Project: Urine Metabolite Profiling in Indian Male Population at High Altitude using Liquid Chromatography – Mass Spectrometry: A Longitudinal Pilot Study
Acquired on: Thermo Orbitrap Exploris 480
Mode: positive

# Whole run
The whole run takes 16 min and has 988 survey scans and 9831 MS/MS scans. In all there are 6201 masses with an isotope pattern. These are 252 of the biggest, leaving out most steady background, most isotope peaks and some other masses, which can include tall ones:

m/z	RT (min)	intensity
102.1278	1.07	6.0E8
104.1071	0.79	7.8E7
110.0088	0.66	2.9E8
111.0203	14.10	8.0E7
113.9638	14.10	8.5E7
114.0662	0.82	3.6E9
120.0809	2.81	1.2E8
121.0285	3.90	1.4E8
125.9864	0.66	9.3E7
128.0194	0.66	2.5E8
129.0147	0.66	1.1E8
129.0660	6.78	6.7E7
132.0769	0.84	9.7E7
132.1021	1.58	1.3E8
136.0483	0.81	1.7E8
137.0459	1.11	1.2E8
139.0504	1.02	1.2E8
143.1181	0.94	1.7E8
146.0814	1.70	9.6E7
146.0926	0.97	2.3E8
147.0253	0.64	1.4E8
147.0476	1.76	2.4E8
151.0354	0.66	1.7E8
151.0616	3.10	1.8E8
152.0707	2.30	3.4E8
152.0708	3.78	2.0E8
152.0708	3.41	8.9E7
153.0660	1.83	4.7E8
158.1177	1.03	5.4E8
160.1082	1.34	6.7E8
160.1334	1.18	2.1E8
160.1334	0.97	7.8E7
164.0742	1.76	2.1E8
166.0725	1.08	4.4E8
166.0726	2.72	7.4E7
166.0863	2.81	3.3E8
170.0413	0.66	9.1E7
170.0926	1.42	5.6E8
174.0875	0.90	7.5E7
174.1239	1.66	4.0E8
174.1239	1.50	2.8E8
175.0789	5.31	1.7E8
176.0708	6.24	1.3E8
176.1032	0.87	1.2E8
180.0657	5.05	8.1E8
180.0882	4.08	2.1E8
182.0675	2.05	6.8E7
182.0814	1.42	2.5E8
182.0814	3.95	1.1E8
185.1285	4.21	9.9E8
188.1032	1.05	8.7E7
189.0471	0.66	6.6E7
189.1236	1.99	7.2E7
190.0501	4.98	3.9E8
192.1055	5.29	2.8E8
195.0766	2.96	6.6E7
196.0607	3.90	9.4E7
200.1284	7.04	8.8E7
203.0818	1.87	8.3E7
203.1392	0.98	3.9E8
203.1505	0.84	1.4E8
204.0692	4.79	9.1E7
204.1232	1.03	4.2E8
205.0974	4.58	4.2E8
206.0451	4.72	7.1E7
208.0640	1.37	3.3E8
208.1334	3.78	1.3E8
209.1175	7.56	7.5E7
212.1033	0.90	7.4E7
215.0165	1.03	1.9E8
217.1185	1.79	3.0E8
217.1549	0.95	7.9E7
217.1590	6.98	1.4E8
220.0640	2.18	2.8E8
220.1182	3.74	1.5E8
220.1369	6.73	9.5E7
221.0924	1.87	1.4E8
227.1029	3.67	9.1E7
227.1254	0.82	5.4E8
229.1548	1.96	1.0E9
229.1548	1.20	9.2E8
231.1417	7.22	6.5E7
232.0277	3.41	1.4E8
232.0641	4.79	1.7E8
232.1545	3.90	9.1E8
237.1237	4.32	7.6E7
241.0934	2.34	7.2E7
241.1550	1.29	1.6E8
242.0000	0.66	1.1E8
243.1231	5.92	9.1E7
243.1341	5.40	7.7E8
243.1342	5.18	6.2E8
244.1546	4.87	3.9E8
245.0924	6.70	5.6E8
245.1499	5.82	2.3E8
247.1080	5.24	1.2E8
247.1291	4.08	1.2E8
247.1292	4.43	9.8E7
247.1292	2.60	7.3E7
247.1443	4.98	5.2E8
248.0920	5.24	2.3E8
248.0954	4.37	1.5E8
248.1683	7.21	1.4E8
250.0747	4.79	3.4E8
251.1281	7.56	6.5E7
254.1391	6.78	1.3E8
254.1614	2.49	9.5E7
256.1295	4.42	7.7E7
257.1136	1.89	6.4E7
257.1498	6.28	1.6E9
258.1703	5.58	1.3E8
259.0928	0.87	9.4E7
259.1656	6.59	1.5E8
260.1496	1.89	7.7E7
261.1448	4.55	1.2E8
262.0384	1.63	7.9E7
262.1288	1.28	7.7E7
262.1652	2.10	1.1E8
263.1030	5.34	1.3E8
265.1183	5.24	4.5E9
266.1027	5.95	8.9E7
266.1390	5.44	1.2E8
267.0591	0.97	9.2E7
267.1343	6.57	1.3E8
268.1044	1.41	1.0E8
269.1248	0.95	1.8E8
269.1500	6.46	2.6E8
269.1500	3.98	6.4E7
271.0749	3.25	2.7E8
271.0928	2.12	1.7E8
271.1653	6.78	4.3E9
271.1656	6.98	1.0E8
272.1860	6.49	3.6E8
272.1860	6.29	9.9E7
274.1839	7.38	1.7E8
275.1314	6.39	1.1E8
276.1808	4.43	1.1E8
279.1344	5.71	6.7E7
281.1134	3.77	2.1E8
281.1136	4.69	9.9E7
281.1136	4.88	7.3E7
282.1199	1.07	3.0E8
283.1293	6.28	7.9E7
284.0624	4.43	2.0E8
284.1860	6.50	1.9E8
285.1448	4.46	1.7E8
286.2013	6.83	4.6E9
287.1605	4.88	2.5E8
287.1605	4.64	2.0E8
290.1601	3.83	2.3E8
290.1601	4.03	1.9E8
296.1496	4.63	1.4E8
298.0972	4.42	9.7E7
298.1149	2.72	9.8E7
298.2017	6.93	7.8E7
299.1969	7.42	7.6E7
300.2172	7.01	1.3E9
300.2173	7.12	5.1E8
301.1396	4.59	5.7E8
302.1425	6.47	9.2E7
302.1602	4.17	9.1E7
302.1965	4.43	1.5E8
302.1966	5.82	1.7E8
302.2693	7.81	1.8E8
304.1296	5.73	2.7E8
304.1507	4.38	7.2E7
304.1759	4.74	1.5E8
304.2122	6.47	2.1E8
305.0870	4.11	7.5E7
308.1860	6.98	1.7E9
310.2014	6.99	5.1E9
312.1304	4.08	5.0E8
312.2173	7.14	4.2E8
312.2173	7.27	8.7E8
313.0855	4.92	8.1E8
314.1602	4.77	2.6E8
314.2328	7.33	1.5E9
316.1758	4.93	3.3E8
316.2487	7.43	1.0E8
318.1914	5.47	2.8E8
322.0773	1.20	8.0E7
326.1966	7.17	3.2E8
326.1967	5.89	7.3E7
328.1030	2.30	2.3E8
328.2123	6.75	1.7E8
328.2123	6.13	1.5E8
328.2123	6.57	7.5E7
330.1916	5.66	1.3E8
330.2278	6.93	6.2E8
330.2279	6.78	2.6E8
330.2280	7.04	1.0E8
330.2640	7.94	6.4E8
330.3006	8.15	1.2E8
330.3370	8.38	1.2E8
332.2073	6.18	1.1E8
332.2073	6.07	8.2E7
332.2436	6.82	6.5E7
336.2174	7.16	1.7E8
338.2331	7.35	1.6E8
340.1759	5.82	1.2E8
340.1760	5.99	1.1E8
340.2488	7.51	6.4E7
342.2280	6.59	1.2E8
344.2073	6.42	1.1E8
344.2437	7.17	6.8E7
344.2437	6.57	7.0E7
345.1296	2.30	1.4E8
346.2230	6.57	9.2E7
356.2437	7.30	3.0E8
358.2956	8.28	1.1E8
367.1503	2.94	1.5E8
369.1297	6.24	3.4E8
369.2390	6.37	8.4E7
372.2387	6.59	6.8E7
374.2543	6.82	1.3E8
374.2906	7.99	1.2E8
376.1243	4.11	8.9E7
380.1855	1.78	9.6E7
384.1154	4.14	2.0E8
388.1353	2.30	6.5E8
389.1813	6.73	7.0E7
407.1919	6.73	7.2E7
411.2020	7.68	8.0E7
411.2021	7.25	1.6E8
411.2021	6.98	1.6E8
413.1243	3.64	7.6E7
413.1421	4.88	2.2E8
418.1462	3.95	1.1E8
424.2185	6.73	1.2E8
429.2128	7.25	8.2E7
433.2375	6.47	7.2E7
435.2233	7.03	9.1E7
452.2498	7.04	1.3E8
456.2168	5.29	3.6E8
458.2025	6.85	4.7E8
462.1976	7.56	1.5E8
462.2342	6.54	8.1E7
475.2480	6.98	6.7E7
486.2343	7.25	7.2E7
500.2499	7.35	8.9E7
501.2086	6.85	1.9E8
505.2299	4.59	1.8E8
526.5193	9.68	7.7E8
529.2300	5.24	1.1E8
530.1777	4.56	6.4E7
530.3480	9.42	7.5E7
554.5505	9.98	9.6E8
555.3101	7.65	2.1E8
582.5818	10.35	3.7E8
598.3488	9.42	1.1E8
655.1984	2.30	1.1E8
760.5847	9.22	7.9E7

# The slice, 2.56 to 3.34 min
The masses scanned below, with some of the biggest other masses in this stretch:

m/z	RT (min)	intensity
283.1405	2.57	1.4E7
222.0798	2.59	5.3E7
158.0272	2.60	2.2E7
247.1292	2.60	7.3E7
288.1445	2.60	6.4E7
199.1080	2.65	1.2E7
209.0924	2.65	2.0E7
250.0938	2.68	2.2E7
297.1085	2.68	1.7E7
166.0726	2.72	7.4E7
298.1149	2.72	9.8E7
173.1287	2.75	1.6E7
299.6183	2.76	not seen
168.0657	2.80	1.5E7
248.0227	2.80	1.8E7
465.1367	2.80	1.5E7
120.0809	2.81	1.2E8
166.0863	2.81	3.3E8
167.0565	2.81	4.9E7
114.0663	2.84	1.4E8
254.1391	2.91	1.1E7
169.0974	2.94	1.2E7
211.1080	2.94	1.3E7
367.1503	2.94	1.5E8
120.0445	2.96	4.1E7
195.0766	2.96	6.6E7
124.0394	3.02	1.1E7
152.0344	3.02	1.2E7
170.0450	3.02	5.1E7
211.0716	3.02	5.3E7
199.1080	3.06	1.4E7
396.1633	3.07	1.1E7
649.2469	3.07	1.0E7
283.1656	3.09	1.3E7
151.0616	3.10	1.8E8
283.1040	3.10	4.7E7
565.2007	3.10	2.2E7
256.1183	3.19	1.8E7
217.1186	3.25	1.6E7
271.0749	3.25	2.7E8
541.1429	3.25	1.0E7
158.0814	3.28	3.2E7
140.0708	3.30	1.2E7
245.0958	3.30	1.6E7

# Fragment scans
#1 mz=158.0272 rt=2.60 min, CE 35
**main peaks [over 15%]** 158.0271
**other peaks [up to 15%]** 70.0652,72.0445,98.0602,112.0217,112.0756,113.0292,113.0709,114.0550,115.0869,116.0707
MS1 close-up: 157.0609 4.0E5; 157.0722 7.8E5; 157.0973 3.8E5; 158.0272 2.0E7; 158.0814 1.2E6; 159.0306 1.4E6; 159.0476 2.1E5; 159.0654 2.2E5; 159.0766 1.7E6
Ion C6H8NO2S+, likely [M+H]+ of C6H7NO2S; structure open.
Fragment ions:
70.0652: C4H8N+ (loss of C2O2S)
72.0445: C3H6NO+ (loss of C3H2OS)
98.0602: C5H8NO+ (loss of COS)
112.0217: C5H6NS+ (loss of CH2O2)
114.0550: C5H8NO2+ (loss of CS)
158.0271: C6H8NO2S+ (precursor)
Possible structures for C6H7NO2S [M+H]+ (probability):
Cc1ncsc1CC(=O)O (0.24)
something else (0.76)

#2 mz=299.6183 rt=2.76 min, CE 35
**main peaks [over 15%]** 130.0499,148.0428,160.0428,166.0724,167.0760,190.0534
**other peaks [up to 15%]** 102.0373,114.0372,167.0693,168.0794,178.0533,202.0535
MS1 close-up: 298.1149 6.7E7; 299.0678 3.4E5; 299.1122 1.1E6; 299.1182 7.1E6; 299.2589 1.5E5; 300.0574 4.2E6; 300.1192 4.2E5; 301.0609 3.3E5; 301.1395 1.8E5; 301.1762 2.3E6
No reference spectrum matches. No confident formula.

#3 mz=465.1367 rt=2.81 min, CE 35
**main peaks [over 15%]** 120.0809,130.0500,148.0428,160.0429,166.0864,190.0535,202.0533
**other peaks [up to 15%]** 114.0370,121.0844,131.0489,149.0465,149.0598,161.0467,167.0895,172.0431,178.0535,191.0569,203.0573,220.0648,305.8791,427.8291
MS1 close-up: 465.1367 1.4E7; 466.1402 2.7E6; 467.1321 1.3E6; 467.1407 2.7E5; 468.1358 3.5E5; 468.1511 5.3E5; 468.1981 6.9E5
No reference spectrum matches. No confident formula. Small ions: 166.0864 C9H12NO2+, 130.0500 C5H8NO3+, 120.0809 C8H10N+. Often a marker: 120.0809 (phenylalanine immonium); isomers are possible.

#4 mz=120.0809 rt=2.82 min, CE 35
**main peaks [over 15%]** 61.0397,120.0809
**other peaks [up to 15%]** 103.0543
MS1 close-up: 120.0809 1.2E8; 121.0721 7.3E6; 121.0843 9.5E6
Composition C8H10N+; not identified further. May be an in-source fragment. Much of the strong signal is not assigned to this ion.

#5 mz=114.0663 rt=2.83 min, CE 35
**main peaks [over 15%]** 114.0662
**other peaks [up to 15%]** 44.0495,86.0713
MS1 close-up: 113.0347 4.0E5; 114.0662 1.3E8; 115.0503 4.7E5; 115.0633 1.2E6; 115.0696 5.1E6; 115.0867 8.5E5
[M+H]+ of C4H7N3O, probably Creatinine, CN1CC(=O)NC1=N.
Fragment ions:
44.0495: C2H6N+ (loss of C2H2N2O)
86.0713: C3H8N3+ (loss of CO)
114.0662: C4H8N3O+ (precursor)
Possible structures for C4H7N3O [M+H]+ (probability):
Creatinine, CN1CC(=O)NC1=N (0.85)
something else (0.15)

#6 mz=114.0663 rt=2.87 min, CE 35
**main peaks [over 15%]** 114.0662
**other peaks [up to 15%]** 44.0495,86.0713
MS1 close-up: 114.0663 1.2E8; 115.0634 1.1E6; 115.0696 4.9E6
[M+H]+ of C4H7N3O, probably Creatinine, CN1CC(=O)NC1=N.
Fragment ions:
44.0495: C2H6N+ (loss of C2H2N2O)
86.0713: C3H8N3+ (loss of CO)
114.0662: C4H8N3O+ (precursor)
Possible structures for C4H7N3O [M+H]+ (probability):
Creatinine, CN1CC(=O)NC1=N (0.85)
something else (0.15)

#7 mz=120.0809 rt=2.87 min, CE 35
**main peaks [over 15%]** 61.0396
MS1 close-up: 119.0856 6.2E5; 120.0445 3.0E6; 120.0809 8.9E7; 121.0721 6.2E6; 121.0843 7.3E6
Composition C8H10N+; not identified further. This scan alone may not settle the call. Much of the strong signal is not assigned to this ion.

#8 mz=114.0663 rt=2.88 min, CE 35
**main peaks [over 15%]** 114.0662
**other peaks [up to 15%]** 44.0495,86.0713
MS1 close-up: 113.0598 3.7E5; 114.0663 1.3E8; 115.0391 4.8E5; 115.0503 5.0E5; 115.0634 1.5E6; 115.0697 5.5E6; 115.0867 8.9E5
[M+H]+ of C4H7N3O, probably Creatinine, CN1CC(=O)NC1=N.
Fragment ions:
44.0495: C2H6N+ (loss of C2H2N2O)
86.0713: C3H8N3+ (loss of CO)
114.0662: C4H8N3O+ (precursor)
Possible structures for C4H7N3O [M+H]+ (probability):
Creatinine, CN1CC(=O)NC1=N (0.85)
something else (0.15)

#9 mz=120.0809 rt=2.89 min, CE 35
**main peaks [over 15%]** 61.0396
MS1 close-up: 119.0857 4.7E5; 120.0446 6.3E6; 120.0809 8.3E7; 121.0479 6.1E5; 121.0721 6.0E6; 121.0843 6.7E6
Composition C8H10N+; not identified further. This scan alone may not settle the call. Much of the strong signal is not assigned to this ion.

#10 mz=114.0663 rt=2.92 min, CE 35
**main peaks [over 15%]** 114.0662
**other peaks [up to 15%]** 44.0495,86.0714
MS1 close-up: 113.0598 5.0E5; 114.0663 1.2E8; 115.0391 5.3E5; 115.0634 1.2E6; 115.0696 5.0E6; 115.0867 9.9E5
[M+H]+ of C4H7N3O, probably Creatinine, CN1CC(=O)NC1=N.
Fragment ions:
44.0495: C2H6N+ (loss of C2H2N2O)
86.0714: C3H8N3+ (loss of CO)
114.0662: C4H8N3O+ (precursor)
Possible structures for C4H7N3O [M+H]+ (probability):
Creatinine, CN1CC(=O)NC1=N (0.85)
something else (0.15)

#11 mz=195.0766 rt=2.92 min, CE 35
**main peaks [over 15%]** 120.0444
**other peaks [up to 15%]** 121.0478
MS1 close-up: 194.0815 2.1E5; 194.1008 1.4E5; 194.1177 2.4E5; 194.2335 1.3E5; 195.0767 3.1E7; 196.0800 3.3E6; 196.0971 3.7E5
[M+H]+ of C9H10N2O3: 4-Aminohippuric acid, Nc1ccc(C(=O)NCC(=O)O)cc1.
Fragment ions:
120.0444: C7H6NO+ (piece *C(=O)c1ccc(N)cc1)
Possible structures for C9H10N2O3 [M+H]+ (probability):
4-Aminohippuric acid, Nc1ccc(C(=O)NCC(=O)O)cc1 (0.94)
something else (0.06)

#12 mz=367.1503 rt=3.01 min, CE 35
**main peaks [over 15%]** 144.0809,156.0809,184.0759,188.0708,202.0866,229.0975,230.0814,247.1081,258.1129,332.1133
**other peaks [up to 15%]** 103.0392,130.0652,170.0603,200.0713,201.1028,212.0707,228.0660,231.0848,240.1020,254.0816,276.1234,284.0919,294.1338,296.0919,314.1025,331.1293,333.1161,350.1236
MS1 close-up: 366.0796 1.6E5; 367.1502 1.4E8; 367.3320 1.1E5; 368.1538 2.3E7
[M+H]+ of C17H22N2O7; best candidate, uncertain: Tryptophan 2-C-mannoside, NC(Cc1c(C2OC(CO)C(O)C(O)C2O)[nH]c2ccccc12)C(=O)O.
Fragment ions:
103.0392: C4H7O3+
130.0652: C9H8N+
144.0809: C10H10N+
156.0809: C11H10N+
170.0603: C11H8NO+
184.0759: C12H10NO+
188.0708: C11H10NO2+
200.0713: C12H10NO2+
201.1028: C12H13N2O+
202.0866: C12H12NO2+
229.0975: C13H13N2O2+
230.0814: C13H12NO3+
240.1020: C15H14NO2+
247.1081: C13H15N2O3+
254.0816: C15H12NO3+
258.1129: C15H16NO3+
276.1234: C15H18NO4+ (loss of C2H5NO3)
284.0919: C16H14NO4+
294.1338: C15H20NO5+ (loss of C2H3NO2)
296.0919: C17H14NO4+
314.1025: C17H16NO5+ (loss of 2 H2O + NH3)
331.1293: C17H19N2O5+ (loss of 2 H2O)
332.1133: C17H18NO6+ (loss of H2O + NH3)
350.1236: C17H20NO7+ (loss of NH3)
Possible structures for C17H22N2O7 [M+H]+ (probability):
Tryptophan 2-C-mannoside, NC(Cc1c(C2OC(CO)C(O)C(O)C2O)[nH]c2ccccc12)C(=O)O (0.51)
1-beta-D-Glucopyranosyl-L-tryptophan, NC(Cc1cn(C2OC(CO)C(O)C(O)C2O)c2ccccc12)C(=O)O (0.12)
O=C(O)C1Cc2c([nH]c3ccccc23)C(C(O)C(O)C(O)C(O)CO)N1 (0.07)
NC(Cc1c[nH]c2ccccc12)C(=O)OC1C(O)OC(CO)C(O)C1O (0.03)
something else (0.27)

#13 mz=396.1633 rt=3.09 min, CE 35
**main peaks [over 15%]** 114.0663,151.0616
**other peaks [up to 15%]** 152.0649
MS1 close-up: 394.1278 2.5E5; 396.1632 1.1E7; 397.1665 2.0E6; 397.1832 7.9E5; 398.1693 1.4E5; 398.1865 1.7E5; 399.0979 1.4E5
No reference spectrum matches. Formula candidates: C15H22N7O6+ 0.33. Small ions: 151.0616 C6H7N4O+, 114.0663 C4H8N3O+.

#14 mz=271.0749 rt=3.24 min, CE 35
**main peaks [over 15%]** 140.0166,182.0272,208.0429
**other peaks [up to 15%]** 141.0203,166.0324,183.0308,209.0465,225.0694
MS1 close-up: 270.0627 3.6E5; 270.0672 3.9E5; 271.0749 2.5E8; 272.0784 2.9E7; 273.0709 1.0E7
[M+H]+ of C11H14N2O4S, probably 3-(Cystein-S-yl)paracetamol, CC(=O)Nc1ccc(O)c(SCC(N)C(=O)O)c1. Class: Carboxylic acids and derivatives.
Fragment ions:
140.0166: C6H6NOS+
166.0324: C8H8NOS+
182.0272: C8H8NO2S+ (piece *Sc1cc(NC(C)=O)ccc1O)
208.0429: C10H10NO2S+ (loss of CH5NO2)
Possible structures for C11H14N2O4S [M+H]+ (probability):
3-(Cystein-S-yl)paracetamol, CC(=O)Nc1ccc(O)c(SCC(N)C(=O)O)c1 (0.76)
something else (0.24)

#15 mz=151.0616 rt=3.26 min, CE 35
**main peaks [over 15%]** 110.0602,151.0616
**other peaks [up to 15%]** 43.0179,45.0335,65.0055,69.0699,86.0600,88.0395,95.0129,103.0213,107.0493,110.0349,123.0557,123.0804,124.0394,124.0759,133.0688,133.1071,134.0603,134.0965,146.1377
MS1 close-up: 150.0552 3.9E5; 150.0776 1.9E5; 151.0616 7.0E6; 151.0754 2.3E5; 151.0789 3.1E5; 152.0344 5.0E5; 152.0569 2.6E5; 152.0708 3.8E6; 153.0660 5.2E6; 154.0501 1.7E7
Ion formula probably C6H7N4O+.

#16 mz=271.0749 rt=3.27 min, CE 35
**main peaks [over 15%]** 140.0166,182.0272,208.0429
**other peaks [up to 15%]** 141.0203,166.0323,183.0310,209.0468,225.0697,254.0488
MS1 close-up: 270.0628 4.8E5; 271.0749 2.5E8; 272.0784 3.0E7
[M+H]+ of C11H14N2O4S, probably 3-(Cystein-S-yl)paracetamol, CC(=O)Nc1ccc(O)c(SCC(N)C(=O)O)c1. Class: Carboxylic acids and derivatives.
Fragment ions:
140.0166: C6H6NOS+
166.0323: C8H8NOS+
182.0272: C8H8NO2S+ (piece *Sc1cc(NC(C)=O)ccc1O)
208.0429: C10H10NO2S+ (loss of CH5NO2)
Possible structures for C11H14N2O4S [M+H]+ (probability):
3-(Cystein-S-yl)paracetamol, CC(=O)Nc1ccc(O)c(SCC(N)C(=O)O)c1 (0.76)
something else (0.24)

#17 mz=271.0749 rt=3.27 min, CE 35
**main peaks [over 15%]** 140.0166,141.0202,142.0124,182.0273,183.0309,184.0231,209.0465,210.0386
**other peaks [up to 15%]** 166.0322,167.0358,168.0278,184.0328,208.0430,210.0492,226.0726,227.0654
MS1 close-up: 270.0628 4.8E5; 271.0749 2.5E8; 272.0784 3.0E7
[M+H]+ of C11H14N2O4S, probably 3-(Cystein-S-yl)paracetamol, CC(=O)Nc1ccc(O)c(SCC(N)C(=O)O)c1.

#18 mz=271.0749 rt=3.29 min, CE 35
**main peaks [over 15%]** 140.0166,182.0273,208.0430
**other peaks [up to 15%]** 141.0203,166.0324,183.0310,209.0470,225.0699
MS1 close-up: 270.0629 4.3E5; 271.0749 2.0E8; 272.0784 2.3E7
[M+H]+ of C11H14N2O4S, probably 3-(Cystein-S-yl)paracetamol, CC(=O)Nc1ccc(O)c(SCC(N)C(=O)O)c1. Class: Carboxylic acids and derivatives.
Fragment ions:
140.0166: C6H6NOS+
166.0324: C8H8NOS+
182.0273: C8H8NO2S+ (piece *Sc1cc(NC(C)=O)ccc1O)
208.0430: C10H10NO2S+ (loss of CH5NO2)
Possible structures for C11H14N2O4S [M+H]+ (probability):
3-(Cystein-S-yl)paracetamol, CC(=O)Nc1ccc(O)c(SCC(N)C(=O)O)c1 (0.76)
something else (0.24)

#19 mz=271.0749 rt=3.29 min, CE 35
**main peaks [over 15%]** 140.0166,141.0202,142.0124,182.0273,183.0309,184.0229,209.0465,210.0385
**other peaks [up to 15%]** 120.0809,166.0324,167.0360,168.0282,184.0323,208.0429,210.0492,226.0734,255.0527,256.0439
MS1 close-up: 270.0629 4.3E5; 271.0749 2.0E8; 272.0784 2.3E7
Composition C11H15N2O4S+; not identified further.

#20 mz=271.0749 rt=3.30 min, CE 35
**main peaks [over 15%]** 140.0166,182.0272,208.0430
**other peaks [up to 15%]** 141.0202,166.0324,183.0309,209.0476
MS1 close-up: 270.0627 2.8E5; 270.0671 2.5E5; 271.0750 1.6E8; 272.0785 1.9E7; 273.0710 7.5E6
[M+H]+ of C11H14N2O4S, probably 3-(Cystein-S-yl)paracetamol, CC(=O)Nc1ccc(O)c(SCC(N)C(=O)O)c1. Class: Carboxylic acids and derivatives.
Fragment ions:
140.0166: C6H6NOS+
166.0324: C8H8NOS+
182.0272: C8H8NO2S+ (piece *Sc1cc(NC(C)=O)ccc1O)
208.0430: C10H10NO2S+ (loss of CH5NO2)
Possible structures for C11H14N2O4S [M+H]+ (probability):
3-(Cystein-S-yl)paracetamol, CC(=O)Nc1ccc(O)c(SCC(N)C(=O)O)c1 (0.76)
something else (0.24)

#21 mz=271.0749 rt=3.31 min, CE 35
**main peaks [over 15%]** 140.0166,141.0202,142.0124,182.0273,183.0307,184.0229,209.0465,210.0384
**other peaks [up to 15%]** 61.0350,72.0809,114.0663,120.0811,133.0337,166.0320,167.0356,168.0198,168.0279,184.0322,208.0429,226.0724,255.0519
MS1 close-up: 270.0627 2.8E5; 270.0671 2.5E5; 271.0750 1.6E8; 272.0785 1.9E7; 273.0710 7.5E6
[M+H]+ of C11H14N2O4S, probably 3-(Cystein-S-yl)paracetamol, CC(=O)Nc1ccc(O)c(SCC(N)C(=O)O)c1.

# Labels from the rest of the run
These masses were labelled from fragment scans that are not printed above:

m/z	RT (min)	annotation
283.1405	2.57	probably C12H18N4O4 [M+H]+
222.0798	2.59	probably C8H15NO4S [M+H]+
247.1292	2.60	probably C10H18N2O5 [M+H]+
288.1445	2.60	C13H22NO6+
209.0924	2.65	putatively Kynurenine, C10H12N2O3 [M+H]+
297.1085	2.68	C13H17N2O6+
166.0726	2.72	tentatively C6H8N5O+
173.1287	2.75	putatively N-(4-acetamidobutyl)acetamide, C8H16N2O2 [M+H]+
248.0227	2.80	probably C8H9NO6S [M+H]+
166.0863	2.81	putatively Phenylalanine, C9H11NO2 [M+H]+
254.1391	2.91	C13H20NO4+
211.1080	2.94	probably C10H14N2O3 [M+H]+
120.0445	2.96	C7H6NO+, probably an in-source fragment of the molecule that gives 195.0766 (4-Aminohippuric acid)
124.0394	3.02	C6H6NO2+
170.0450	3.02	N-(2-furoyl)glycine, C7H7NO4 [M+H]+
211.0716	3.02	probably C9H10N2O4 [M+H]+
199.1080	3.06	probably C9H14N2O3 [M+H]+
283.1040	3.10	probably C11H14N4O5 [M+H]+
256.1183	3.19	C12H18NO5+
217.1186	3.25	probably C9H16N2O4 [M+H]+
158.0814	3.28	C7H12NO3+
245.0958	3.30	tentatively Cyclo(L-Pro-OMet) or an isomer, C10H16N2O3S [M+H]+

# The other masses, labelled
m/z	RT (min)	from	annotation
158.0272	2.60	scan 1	probably C6H7NO2S [M+H]+
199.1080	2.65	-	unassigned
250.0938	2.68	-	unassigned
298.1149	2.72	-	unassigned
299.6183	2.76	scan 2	unassigned
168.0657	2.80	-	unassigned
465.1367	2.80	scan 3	unassigned
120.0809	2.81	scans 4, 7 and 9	probably C8H10N+ (the spectrum may be mixed)
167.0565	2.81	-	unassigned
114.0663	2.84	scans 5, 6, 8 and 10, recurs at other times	likely Creatinine, C4H7N3O [M+H]+ (perhaps background, or a peak's tail)
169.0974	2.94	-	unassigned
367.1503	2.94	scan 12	tentatively Tryptophan 2-C-mannoside, C17H22N2O7 [M+H]+
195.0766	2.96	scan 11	4-Aminohippuric acid, C9H10N2O3 [M+H]+
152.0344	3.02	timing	probably [M+H-H2O]+ of the molecule that gives 170.0450 (N-(2-furoyl)glycine)
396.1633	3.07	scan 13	unassigned
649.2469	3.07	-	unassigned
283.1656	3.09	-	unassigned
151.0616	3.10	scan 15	tentatively C6H7N4O+
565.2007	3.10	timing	probably [2M+H]+ of the molecule that gives 283.1040 (C11H14N4O5)
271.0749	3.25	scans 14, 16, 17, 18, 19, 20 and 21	likely 3-(Cystein-S-yl)paracetamol, C11H14N2O4S [M+H]+
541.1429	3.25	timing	probably [2M+H]+ of the molecule that gives 271.0749 (likely 3-(Cystein-S-yl)paracetamol)
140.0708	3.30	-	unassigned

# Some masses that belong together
- At 2.96 min, 2 masses probably come from one molecule, 4-Aminohippuric acid (C9H10N2O3): 195.0766 [M+H]+ and 120.0445 fragment.
- At 3.02 min, 2 masses probably come from one molecule, N-(2-furoyl)glycine (C7H7NO4): 170.0450 [M+H]+ and 152.0344 [M+H-H2O]+.
- At 3.10 min, 2 masses probably come from one molecule, C11H14N4O5: 283.1040 [M+H]+ and 565.2007 [2M+H]+.
- At 3.25 min, 2 masses probably come from one molecule, likely 3-(Cystein-S-yl)paracetamol (C11H14N2O4S): 271.0749 [M+H]+ and 541.1429 [2M+H]+.